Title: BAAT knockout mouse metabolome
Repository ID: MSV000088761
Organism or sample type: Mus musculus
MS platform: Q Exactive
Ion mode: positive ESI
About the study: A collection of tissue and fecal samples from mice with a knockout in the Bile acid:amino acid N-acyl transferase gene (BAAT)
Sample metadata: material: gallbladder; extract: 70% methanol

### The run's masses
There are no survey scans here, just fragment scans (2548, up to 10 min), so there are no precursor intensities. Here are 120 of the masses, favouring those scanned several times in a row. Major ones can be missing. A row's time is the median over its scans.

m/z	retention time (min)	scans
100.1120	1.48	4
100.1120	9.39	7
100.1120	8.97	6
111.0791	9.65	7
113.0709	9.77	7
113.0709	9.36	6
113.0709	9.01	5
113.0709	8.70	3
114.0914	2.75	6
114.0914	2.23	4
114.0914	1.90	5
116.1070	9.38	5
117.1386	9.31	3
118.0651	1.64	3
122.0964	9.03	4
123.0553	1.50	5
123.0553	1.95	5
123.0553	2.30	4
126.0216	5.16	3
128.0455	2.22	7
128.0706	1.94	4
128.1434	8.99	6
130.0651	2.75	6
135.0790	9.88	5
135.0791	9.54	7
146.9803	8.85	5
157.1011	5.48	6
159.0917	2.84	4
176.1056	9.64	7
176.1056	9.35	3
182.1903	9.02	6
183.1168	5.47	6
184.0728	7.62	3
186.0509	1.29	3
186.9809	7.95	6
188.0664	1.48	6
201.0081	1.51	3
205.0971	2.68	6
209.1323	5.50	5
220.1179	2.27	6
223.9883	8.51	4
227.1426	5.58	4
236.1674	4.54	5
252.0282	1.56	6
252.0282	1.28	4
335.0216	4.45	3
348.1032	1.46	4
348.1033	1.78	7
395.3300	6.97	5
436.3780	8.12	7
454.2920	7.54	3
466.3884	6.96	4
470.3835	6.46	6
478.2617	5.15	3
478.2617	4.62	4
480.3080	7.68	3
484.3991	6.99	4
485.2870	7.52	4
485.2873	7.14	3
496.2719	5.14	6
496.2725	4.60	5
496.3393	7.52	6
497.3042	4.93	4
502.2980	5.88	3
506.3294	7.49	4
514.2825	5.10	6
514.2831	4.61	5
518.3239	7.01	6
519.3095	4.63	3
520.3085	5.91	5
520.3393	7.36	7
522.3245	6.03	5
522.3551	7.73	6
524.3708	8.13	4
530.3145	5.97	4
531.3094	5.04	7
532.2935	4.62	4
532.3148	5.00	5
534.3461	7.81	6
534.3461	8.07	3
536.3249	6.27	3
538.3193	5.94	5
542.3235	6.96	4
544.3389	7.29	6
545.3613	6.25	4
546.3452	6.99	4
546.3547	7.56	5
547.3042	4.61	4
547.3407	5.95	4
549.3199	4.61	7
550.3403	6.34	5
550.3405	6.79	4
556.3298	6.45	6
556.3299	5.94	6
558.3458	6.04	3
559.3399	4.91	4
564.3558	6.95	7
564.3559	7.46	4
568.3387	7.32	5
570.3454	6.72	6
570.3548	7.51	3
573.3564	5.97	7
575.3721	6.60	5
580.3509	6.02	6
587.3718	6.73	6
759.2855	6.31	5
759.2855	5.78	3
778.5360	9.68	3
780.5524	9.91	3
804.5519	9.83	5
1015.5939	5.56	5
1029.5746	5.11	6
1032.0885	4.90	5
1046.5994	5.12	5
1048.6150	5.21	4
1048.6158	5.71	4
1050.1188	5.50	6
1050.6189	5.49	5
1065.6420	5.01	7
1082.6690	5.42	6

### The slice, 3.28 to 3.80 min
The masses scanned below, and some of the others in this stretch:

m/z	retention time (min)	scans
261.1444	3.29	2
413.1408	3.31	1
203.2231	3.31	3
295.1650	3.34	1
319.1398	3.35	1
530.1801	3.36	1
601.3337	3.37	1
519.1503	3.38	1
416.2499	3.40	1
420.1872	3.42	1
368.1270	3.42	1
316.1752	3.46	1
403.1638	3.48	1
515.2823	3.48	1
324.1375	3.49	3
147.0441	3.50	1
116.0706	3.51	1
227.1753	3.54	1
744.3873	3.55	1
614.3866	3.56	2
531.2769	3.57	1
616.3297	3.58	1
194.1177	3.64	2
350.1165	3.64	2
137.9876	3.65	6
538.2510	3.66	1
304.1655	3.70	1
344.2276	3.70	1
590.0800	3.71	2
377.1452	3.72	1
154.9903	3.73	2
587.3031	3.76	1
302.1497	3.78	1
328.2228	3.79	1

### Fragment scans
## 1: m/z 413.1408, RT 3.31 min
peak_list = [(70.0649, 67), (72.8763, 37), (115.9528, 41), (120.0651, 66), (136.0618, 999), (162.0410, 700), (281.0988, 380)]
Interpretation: [M+H]+ of C15H20N6O8, probably N6-Threonylcarbamoyladenosine, CC(O)C(NC(=O)Nc1ncnc2c1ncn2C1OC(CO)C(O)C1O)C(=O)O. (p = 0.76). Likely class: Purine nucleosides.
Annotated peaks: 70.0649: C4H8N+; 120.0651: C4H10NO3+ (piece *NC(C(=O)O)C(C)O); 136.0618: C5H6N5+ protonated adenine; 162.0410: C6H4N5O+; 281.0988: C10H13N6O4+ (piece *n1cnc2c(NC(=O)NC(C(=O)O)C(C)O)ncnc21)
Structure candidates for C15H20N6O8 [M+H]+, most likely first: N6-Threonylcarbamoyladenosine, CC(O)C(NC(=O)Nc1ncnc2c1ncn2C1OC(CO)C(O)C1O)C(=O)O 0.76; not listed 0.24

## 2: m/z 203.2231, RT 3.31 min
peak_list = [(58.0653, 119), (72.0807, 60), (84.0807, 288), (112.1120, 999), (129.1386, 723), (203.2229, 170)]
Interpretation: Composition C10H27N4+; not identified further. (p = 1.00).
Annotated peaks: 58.0653: C3H8N+; 72.0807: C4H10N+; 84.0807: C5H10N+; 129.1386: C7H17N2+ (C3H10N2 lost); 203.2229: precursor

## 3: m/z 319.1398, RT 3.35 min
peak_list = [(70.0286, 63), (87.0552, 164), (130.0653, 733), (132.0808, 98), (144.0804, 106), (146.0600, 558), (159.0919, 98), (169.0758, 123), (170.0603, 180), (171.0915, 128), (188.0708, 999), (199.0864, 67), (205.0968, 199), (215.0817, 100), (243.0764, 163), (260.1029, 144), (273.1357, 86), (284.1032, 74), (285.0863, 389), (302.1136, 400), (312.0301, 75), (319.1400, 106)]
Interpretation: Likely Asn-Trp, NC(=O)CC(N)C(=O)NC(Cc1c[nH]c2ccccc12)C(=O)O or a close isomer (C15H18N4O4, [M+H]+). (p = 0.71).
Annotated peaks: 70.0286: C3H4NO+; 87.0552: C3H7N2O+; 130.0653: C9H8N+; 132.0808: C9H10N+; 144.0804: C10H10N+; 146.0600: C9H8NO+; 159.0919: C10H11N2+; 169.0758: C11H9N2+; 170.0603: C11H8NO+; 171.0915: C11H11N2+; 188.0708: C11H10NO2+; 199.0864: C12H11N2O+; 205.0968: C11H13N2O2+; 215.0817: C12H11N2O2+; 243.0764: C13H11N2O3+ (C2H8N2O lost); 260.1029: C13H14N3O3+ (C2H5NO lost); 284.1032: C15H14N3O3+ (H2O + NH3 lost); 302.1136: C15H16N3O4+ (NH3 lost); 319.1400: precursor

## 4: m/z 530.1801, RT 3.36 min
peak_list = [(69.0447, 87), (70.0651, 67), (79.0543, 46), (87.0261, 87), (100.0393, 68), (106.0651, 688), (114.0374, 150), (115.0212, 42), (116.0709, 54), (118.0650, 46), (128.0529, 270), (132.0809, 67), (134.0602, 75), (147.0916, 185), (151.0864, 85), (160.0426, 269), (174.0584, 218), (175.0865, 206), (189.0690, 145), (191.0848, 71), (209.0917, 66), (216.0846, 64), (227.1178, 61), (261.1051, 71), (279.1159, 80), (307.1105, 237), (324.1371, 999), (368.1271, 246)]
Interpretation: C22H32N3O10S+; most likely C22H31N3O10S as [M+H]+. No structure assigned. (p = 0.87). Likely class: Carboxylic acids and derivatives.
Annotated peaks: 69.0447: C3H5N2+; 70.0651: C4H8N+; 79.0543: C6H7+; 87.0261: C4H7S+; 100.0393: C4H6NO2+; 106.0651: C7H8N+; 114.0374: C5H8NS+; 115.0212: C5H7OS+; 116.0709: C5H10NO2+; 118.0650: C8H8N+; 128.0529: C6H10NS+; 132.0809: C9H10N+; 134.0602: C8H8NO+; 147.0916: C9H11N2+; 151.0864: C8H11N2O+; 160.0426: C6H10NO2S+; 174.0584: C7H12NO2S+; 175.0865: C10H11N2O+; 209.0917: C10H13N2O3+; 216.0846: C13H14NS+; 227.1178: C14H15N2O+; 261.1051: C14H17N2OS+; 307.1105: C15H19N2O3S+; 324.1371: C15H22N3O3S+; 368.1271: C16H22N3O5S+
Structure candidates for C22H31N3O10S [M+H]+, most likely first: CC1(C)SC(C(NC(=O)C(N)c2ccccc2)C(=O)OC2OC(CO)C(O)C(O)C2O)NC1C(=O)O (in silico) 0.19; not listed 0.81

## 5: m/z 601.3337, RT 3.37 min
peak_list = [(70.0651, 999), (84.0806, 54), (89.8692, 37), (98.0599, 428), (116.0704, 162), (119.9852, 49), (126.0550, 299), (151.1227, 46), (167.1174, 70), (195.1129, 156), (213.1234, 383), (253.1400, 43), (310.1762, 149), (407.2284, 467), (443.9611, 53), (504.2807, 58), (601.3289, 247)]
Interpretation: Likely O=C(O)C1CCCN1C(=O)C1CCCN1C(=O)C1CCCN1C(=O)C1CCCN1C(=O)C1CCCN1C(=O)C1CCCN1 or a close isomer (C30H44N6O7, [M+H]+). (p = 0.74).
Annotated peaks: 70.0651: C4H8N+; 84.0806: C5H10N+; 98.0599: C5H8NO+; 116.0704: C5H10NO2+; 126.0550: C6H8NO2+; 151.1227: C9H15N2+; 167.1174: C9H15N2O+; 195.1129: C10H15N2O2+; 213.1234: C10H17N2O3+; 310.1762: C15H24N3O4+; 407.2284: C20H31N4O5+; 504.2807: C25H38N5O6+ (C5H7NO lost); 601.3289: precursor

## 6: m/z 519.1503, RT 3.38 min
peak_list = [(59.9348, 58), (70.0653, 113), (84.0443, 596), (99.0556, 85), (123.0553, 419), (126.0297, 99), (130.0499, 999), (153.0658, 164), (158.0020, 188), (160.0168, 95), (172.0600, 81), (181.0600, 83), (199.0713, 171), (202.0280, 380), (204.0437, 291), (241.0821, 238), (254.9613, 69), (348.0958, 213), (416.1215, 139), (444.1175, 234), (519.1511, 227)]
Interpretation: Losses from the precursor: C2H5NO2 to 444.1175. Low-mass fragments fit 153.0658 C7H9N2O2+, 130.0499 C5H8NO3+, 123.0553 C6H7N2O+, 99.0556 C4H7N2O+, 84.0443 C4H6NO+, 70.0653 C4H8N+. Possible markers: 84.0443 (glutamate or glutamine fragment). No formula scored well. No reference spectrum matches.

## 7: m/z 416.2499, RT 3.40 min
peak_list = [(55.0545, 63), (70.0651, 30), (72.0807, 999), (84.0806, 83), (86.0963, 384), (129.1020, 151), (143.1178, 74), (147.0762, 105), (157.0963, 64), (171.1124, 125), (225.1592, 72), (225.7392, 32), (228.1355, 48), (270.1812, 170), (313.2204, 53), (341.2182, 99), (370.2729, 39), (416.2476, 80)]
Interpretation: Tentatively CCC(C)C(N)C(=O)NCC(=O)NC(C(=O)NC(C)C(=O)NCC(=O)O)C(C)C or a related isomer (C18H33N5O6, [M+H]+). (p = 0.53).
Annotated peaks: 55.0545: C4H7+; 72.0807: C4H10N+; 84.0806: C5H10N+; 86.0963: C5H12N+; 129.1020: C6H13N2O+; 143.1178: C7H15N2O+; 147.0762: C5H11N2O3+; 157.0963: C7H13N2O2+; 171.1124: C8H15N2O2+; 225.1592: C12H21N2O2+; 270.1812: C13H24N3O3+; 341.2182: C16H29N4O4+ (C2H5NO2 lost); 416.2476: precursor

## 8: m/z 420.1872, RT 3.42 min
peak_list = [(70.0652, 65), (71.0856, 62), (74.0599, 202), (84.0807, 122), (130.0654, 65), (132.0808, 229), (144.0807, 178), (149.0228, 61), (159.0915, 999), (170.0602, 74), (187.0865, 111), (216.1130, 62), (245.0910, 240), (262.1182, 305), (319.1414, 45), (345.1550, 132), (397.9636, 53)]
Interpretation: C19H26N5O6+; most likely C19H25N5O6 as [M+H]+. No structure assigned. (p = 0.97).
Annotated peaks: 70.0652: C4H8N+; 71.0856: C5H11+; 74.0599: C3H8NO+; 84.0807: C5H10N+; 130.0654: C9H8N+; 132.0808: C9H10N+; 144.0807: C10H10N+; 149.0228: C8H5O3+; 159.0915: C10H11N2+; 170.0602: C11H8NO+; 187.0865: C11H11N2O+; 216.1130: C12H14N3O+; 245.0910: C13H13N2O3+; 262.1182: C13H16N3O3+; 345.1550: C17H21N4O4+ (C2H5NO2 lost)
Structure candidates for C19H25N5O6 [M+H]+, most likely first: CC(O)C(N)C(=O)NCC(=O)NC(Cc1c[nH]c2ccccc12)C(=O)NCC(=O)O (in silico) 0.08; CC(O)C(NC(=O)CN)C(=O)NC(Cc1c[nH]c2ccccc12)C(=O)NCC(=O)O (in silico) 0.03; not listed 0.89

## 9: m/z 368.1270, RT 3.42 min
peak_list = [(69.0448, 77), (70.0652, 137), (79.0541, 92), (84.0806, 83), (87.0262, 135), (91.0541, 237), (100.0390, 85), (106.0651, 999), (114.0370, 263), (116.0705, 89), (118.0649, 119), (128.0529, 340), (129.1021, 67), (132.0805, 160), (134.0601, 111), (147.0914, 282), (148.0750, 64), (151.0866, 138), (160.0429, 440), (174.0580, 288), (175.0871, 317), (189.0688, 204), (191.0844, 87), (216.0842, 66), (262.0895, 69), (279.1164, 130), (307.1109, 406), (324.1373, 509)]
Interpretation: Tentatively CC1(C)SC(C(NC(=O)C(N)c2ccccc2)C(=O)O)NC1C(=O)O or a related isomer (C16H21N3O5S, [M+H]+). (p = 0.58). Likely class: Carboxylic acids and derivatives.
Annotated peaks: 69.0448: C3H5N2+; 70.0652: C4H8N+; 79.0541: C6H7+; 84.0806: C5H10N+; 87.0262: C4H7S+; 91.0541: C7H7+; 100.0390: C4H6NO2+; 106.0651: C7H8N+; 114.0370: C5H8NS+; 116.0705: C5H10NO2+; 118.0649: C8H8N+; 128.0529: C6H10NS+; 129.1021: C6H13N2O+; 132.0805: C9H10N+; 134.0601: C8H8NO+; 147.0914: C9H11N2+; 148.0750: C9H10NO+; 151.0866: C8H11N2O+; 160.0429: C6H10NO2S+; 174.0580: C7H12NO2S+; 175.0871: C10H11N2O+; 216.0842: C13H14NS+; 262.0895: C14H16NO2S+; 279.1164: C14H19N2O2S+ (C2H3NO3 lost); 307.1109: C15H19N2O3S+ (CH3NO2 lost); 324.1373: C15H22N3O3S+ (CO2 lost)

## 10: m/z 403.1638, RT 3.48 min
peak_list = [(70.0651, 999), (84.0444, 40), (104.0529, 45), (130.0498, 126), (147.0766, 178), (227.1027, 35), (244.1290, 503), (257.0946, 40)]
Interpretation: Low-mass fragments fit 147.0766 C5H11N2O3+, 130.0498 C5H8NO3+, 70.0651 C4H8N+. Possible markers: 70.0651 (proline immonium). Ranked ion formulas (unconfirmed): C16H27N4O6S+, score 0.32. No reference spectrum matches.

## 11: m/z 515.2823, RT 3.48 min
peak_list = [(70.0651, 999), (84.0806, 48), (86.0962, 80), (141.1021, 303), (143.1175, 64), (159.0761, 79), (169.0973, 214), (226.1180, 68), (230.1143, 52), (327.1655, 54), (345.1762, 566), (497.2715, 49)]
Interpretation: Low-mass fragments fit 169.0973 C8H13N2O2+, 159.0761 C6H11N2O3+, 143.1175 C7H15N2O+, 141.1021 C7H13N2O+, 86.0962 C5H12N+, 70.0651 C4H8N+. Possible markers: 70.0651 (proline immonium). Ranked ion formulas (unconfirmed): C22H39N6O8+, score 0.18. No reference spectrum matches.

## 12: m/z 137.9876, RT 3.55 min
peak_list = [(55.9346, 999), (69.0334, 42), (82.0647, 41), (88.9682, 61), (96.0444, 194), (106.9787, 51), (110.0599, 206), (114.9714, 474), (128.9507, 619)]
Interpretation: Reads as inorganic or metal-containing ion. (p = 0.80)

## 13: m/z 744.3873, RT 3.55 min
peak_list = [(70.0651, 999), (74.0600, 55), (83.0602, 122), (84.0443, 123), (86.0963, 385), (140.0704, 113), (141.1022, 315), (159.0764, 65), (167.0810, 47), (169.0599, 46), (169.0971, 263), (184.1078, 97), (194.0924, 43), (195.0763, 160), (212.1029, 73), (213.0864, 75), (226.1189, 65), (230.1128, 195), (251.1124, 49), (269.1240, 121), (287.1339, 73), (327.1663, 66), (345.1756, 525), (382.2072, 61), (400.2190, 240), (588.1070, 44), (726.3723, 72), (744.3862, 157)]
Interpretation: Ranked ion formulas (unconfirmed): C33H59N3NaO14+, score 0.54. If right, neutral C33H59N3O14, [M+Na]+. If C33H59N3NaO14+: assigned product ions: 382.2072 C16H32NO9+, 345.1756 C13H29O10+, 327.1663 C17H24N2NaO3+, 287.1339 C10H23O9+, 269.1240 C10H21O8+, 251.1124 C10H19O7+, 230.1128 C9H16N3O4+, 226.1189 C10H16N3O3+, 213.0864 C9H13N2O4+, 212.1029 C9H14N3O3+, 195.0763 C9H11N2O3+, 194.0924 C9H12N3O2+, 184.1078 C8H14N3O2+, 169.0971 C8H13N2O2+, 169.0599 C7H9N2O3+, 167.0810 C8H11N2O2+, 159.0764 C6H11N2O3+, 141.1022 C7H13N2O+, 140.0704 C7H10NO2+, 86.0963 C5H12N+, 84.0443 C4H6NO+, 83.0602 C4H7N2+, 74.0600 C3H8NO+, 70.0651 C4H8N+. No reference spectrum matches.

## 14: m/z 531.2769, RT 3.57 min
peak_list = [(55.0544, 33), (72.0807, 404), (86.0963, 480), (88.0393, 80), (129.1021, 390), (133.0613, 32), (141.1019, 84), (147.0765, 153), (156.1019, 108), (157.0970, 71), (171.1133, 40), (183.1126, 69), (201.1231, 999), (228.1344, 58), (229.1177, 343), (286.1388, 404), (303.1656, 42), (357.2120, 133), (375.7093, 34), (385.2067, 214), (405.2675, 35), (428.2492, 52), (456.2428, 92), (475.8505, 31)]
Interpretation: C22H39N6O9+; most likely C22H38N6O9 as [M+H]+. No structure assigned. (p = 0.97).
Annotated peaks: 72.0807: C4H10N+; 86.0963: C5H12N+; 88.0393: C3H6NO2+; 129.1021: C6H13N2O+; 141.1019: C7H13N2O+; 147.0765: C5H11N2O3+; 156.1019: C8H14NO2+; 157.0970: C7H13N2O2+; 171.1133: C8H15N2O2+; 183.1126: C9H15N2O2+; 201.1231: C9H17N2O3+; 228.1344: C10H18N3O3+; 229.1177: C10H17N2O4+; 286.1388: C12H20N3O5+; 303.1656: C12H23N4O5+; 385.2067: C17H29N4O6+; 428.2492: C19H34N5O6+

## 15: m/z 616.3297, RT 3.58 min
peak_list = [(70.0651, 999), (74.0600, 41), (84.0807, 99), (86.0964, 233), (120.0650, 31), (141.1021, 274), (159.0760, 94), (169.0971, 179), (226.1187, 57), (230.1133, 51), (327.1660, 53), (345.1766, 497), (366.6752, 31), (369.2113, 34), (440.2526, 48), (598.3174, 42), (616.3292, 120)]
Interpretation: C26H46N7O10+; most likely C26H45N7O10 as [M+H]+. No structure assigned. This scan alone may not settle the call. (p = 0.90).
Annotated peaks: 70.0651: C4H8N+; 74.0600: C3H8NO+; 84.0807: C5H10N+; 86.0964: C5H12N+; 141.1021: C7H13N2O+; 159.0760: C6H11N2O3+; 169.0971: C8H13N2O2+; 226.1187: C10H16N3O3+; 230.1133: C9H16N3O4+; 598.3174: C26H44N7O9+ (H2O lost); 616.3292: precursor

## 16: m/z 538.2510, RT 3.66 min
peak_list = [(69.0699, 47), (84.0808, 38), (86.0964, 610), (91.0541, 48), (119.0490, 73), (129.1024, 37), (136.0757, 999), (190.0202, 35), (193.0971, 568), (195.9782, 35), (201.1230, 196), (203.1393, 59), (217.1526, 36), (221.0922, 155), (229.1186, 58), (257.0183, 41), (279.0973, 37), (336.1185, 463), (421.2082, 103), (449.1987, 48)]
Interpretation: C24H36N5O9+; most likely C24H35N5O9 as [M+H]+. No structure assigned. (p = 0.97). Likely class: Polypeptides.
Annotated peaks: 69.0699: C5H9+; 86.0964: C5H12N+; 91.0541: C7H7+; 119.0490: C8H7O+; 136.0757: C8H10NO+; 193.0971: C10H13N2O2+; 201.1230: C9H17N2O3+; 203.1393: C9H19N2O3+; 221.0922: C11H13N2O3+; 229.1186: C10H17N2O4+; 336.1185: C15H18N3O6+; 421.2082: C20H29N4O6+
Structure candidates for C24H35N5O9 [M+H]+, most likely first: CCC(C)C(NC(=O)C(CC(=O)O)NC(=O)C(Cc1ccc(O)cc1)NC(=O)CN)C(=O)NC(C)C(=O)O (in silico) 0.14; not listed 0.86

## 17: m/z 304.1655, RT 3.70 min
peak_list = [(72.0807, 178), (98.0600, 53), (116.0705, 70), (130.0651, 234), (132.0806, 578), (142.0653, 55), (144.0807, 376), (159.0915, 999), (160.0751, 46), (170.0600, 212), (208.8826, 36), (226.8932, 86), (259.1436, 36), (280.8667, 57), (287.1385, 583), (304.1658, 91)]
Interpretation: Likely tryptophylvaline, CC(C)C(NC(=O)C(N)Cc1c[nH]c2ccccc12)C(=O)O or a close isomer (C16H21N3O3, [M+H]+). (p = 0.74).
Annotated peaks: 72.0807: C4H10N+; 98.0600: C5H8NO+; 116.0705: C5H10NO2+; 130.0651: C9H8N+; 132.0806: C9H10N+; 142.0653: C10H8N+; 144.0807: C10H10N+; 159.0915: C10H11N2+; 160.0751: C10H10NO+; 170.0600: C11H8NO+; 287.1385: C16H19N2O3+ (NH3 lost); 304.1658: precursor

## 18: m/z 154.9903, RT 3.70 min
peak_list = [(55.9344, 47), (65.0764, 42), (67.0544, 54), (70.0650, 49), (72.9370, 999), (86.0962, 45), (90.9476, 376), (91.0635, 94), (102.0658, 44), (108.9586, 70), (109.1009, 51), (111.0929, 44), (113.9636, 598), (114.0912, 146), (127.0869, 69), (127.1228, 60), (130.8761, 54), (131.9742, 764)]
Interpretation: Reads as inorganic or metal-containing ion. (p = 0.80)

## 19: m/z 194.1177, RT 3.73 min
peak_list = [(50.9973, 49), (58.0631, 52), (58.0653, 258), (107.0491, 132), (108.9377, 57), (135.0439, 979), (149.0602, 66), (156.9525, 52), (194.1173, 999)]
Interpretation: [M]+ of C11H16NO2; best candidate, uncertain: (4-carboxyphenyl)methyl-trimethylazanium, C[N+](C)(C)Cc1ccc(C(=O)O)cc1. (p = 0.54).
Annotated peaks: 58.0653: C3H8N+; 107.0491: C7H7O+ (C4H9NO lost); 135.0439: C8H7O2+ (C3H9N lost); 149.0602: C9H9O2+ (C2H7N lost); 194.1173: precursor
Structure candidates for C11H16NO2 [M]+, most likely first: (4-carboxyphenyl)methyl-trimethylazanium, C[N+](C)(C)Cc1ccc(C(=O)O)cc1 0.54; (3-carboxyphenyl)methyl-trimethylazanium, C[N+](C)(C)Cc1cccc(C(=O)O)c1 0.06; not listed 0.40

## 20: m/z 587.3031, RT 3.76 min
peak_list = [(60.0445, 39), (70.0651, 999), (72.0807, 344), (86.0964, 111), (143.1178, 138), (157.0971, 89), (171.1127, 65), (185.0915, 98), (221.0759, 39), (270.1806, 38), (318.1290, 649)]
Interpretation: C25H43N6O10+; most likely C25H42N6O10 as [M+H]+. No structure assigned. (p = 0.99).
Annotated peaks: 70.0651: C4H8N+; 72.0807: C4H10N+; 86.0964: C5H12N+; 143.1178: C7H15N2O+; 157.0971: C7H13N2O2+; 171.1127: C8H15N2O2+; 185.0915: C8H13N2O3+; 318.1290: C12H20N3O7+

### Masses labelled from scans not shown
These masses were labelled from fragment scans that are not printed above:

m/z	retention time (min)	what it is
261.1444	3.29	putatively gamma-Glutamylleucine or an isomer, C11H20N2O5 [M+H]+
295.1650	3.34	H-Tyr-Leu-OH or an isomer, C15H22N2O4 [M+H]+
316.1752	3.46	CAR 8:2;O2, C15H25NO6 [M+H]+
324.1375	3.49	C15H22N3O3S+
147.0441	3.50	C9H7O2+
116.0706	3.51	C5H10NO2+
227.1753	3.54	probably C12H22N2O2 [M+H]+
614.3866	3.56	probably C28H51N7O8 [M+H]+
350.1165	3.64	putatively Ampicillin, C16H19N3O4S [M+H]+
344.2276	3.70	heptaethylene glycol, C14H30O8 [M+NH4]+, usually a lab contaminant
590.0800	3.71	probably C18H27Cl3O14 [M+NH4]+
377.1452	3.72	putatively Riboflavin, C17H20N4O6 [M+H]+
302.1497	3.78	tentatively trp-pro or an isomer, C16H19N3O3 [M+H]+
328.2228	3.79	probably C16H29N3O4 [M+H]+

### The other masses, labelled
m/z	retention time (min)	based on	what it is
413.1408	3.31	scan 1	likely N6-Threonylcarbamoyladenosine, C15H20N6O8 [M+H]+
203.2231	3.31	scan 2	C10H27N4+
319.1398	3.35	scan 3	likely Asn-Trp or an isomer, C15H18N4O4 [M+H]+
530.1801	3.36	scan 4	probably C22H31N3O10S [M+H]+
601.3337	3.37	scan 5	likely O=C(O)C1CCCN1C(=O)C1CCCN1C(=O)C1CCCN1C(=O)C1CCCN1C(=O)C1CCCN1C(=O)C1CCCN1 or an isomer, C30H44N6O7 [M+H]+, usually a lab contaminant
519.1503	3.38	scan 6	unassigned
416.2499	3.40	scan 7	tentatively CCC(C)C(N)C(=O)NCC(=O)NC(C(=O)NC(C)C(=O)NCC(=O)O)C(C)C or an isomer, C18H33N5O6 [M+H]+
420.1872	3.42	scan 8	probably C19H25N5O6 [M+H]+
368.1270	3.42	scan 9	tentatively CC1(C)SC(C(NC(=O)C(N)c2ccccc2)C(=O)O)NC1C(=O)O or an isomer, C16H21N3O5S [M+H]+
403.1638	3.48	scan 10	unassigned
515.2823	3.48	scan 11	unassigned
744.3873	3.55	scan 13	unassigned
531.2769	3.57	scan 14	probably C22H38N6O9 [M+H]+
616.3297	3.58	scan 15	probably C26H45N7O10 [M+H]+
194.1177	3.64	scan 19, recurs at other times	tentatively (4-carboxyphenyl)methyl-trimethylazanium, C11H16NO2 [M]+, usually a lab contaminant (perhaps background, or a peak's tail)
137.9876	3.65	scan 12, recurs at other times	probably an inorganic or metal-containing ion (perhaps background, or a peak's tail)
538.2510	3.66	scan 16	probably C24H35N5O9 [M+H]+
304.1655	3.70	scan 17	likely tryptophylvaline or an isomer, C16H21N3O3 [M+H]+
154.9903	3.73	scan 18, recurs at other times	probably an inorganic or metal-containing ion (perhaps background, or a peak's tail)
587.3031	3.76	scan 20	probably C25H42N6O10 [M+H]+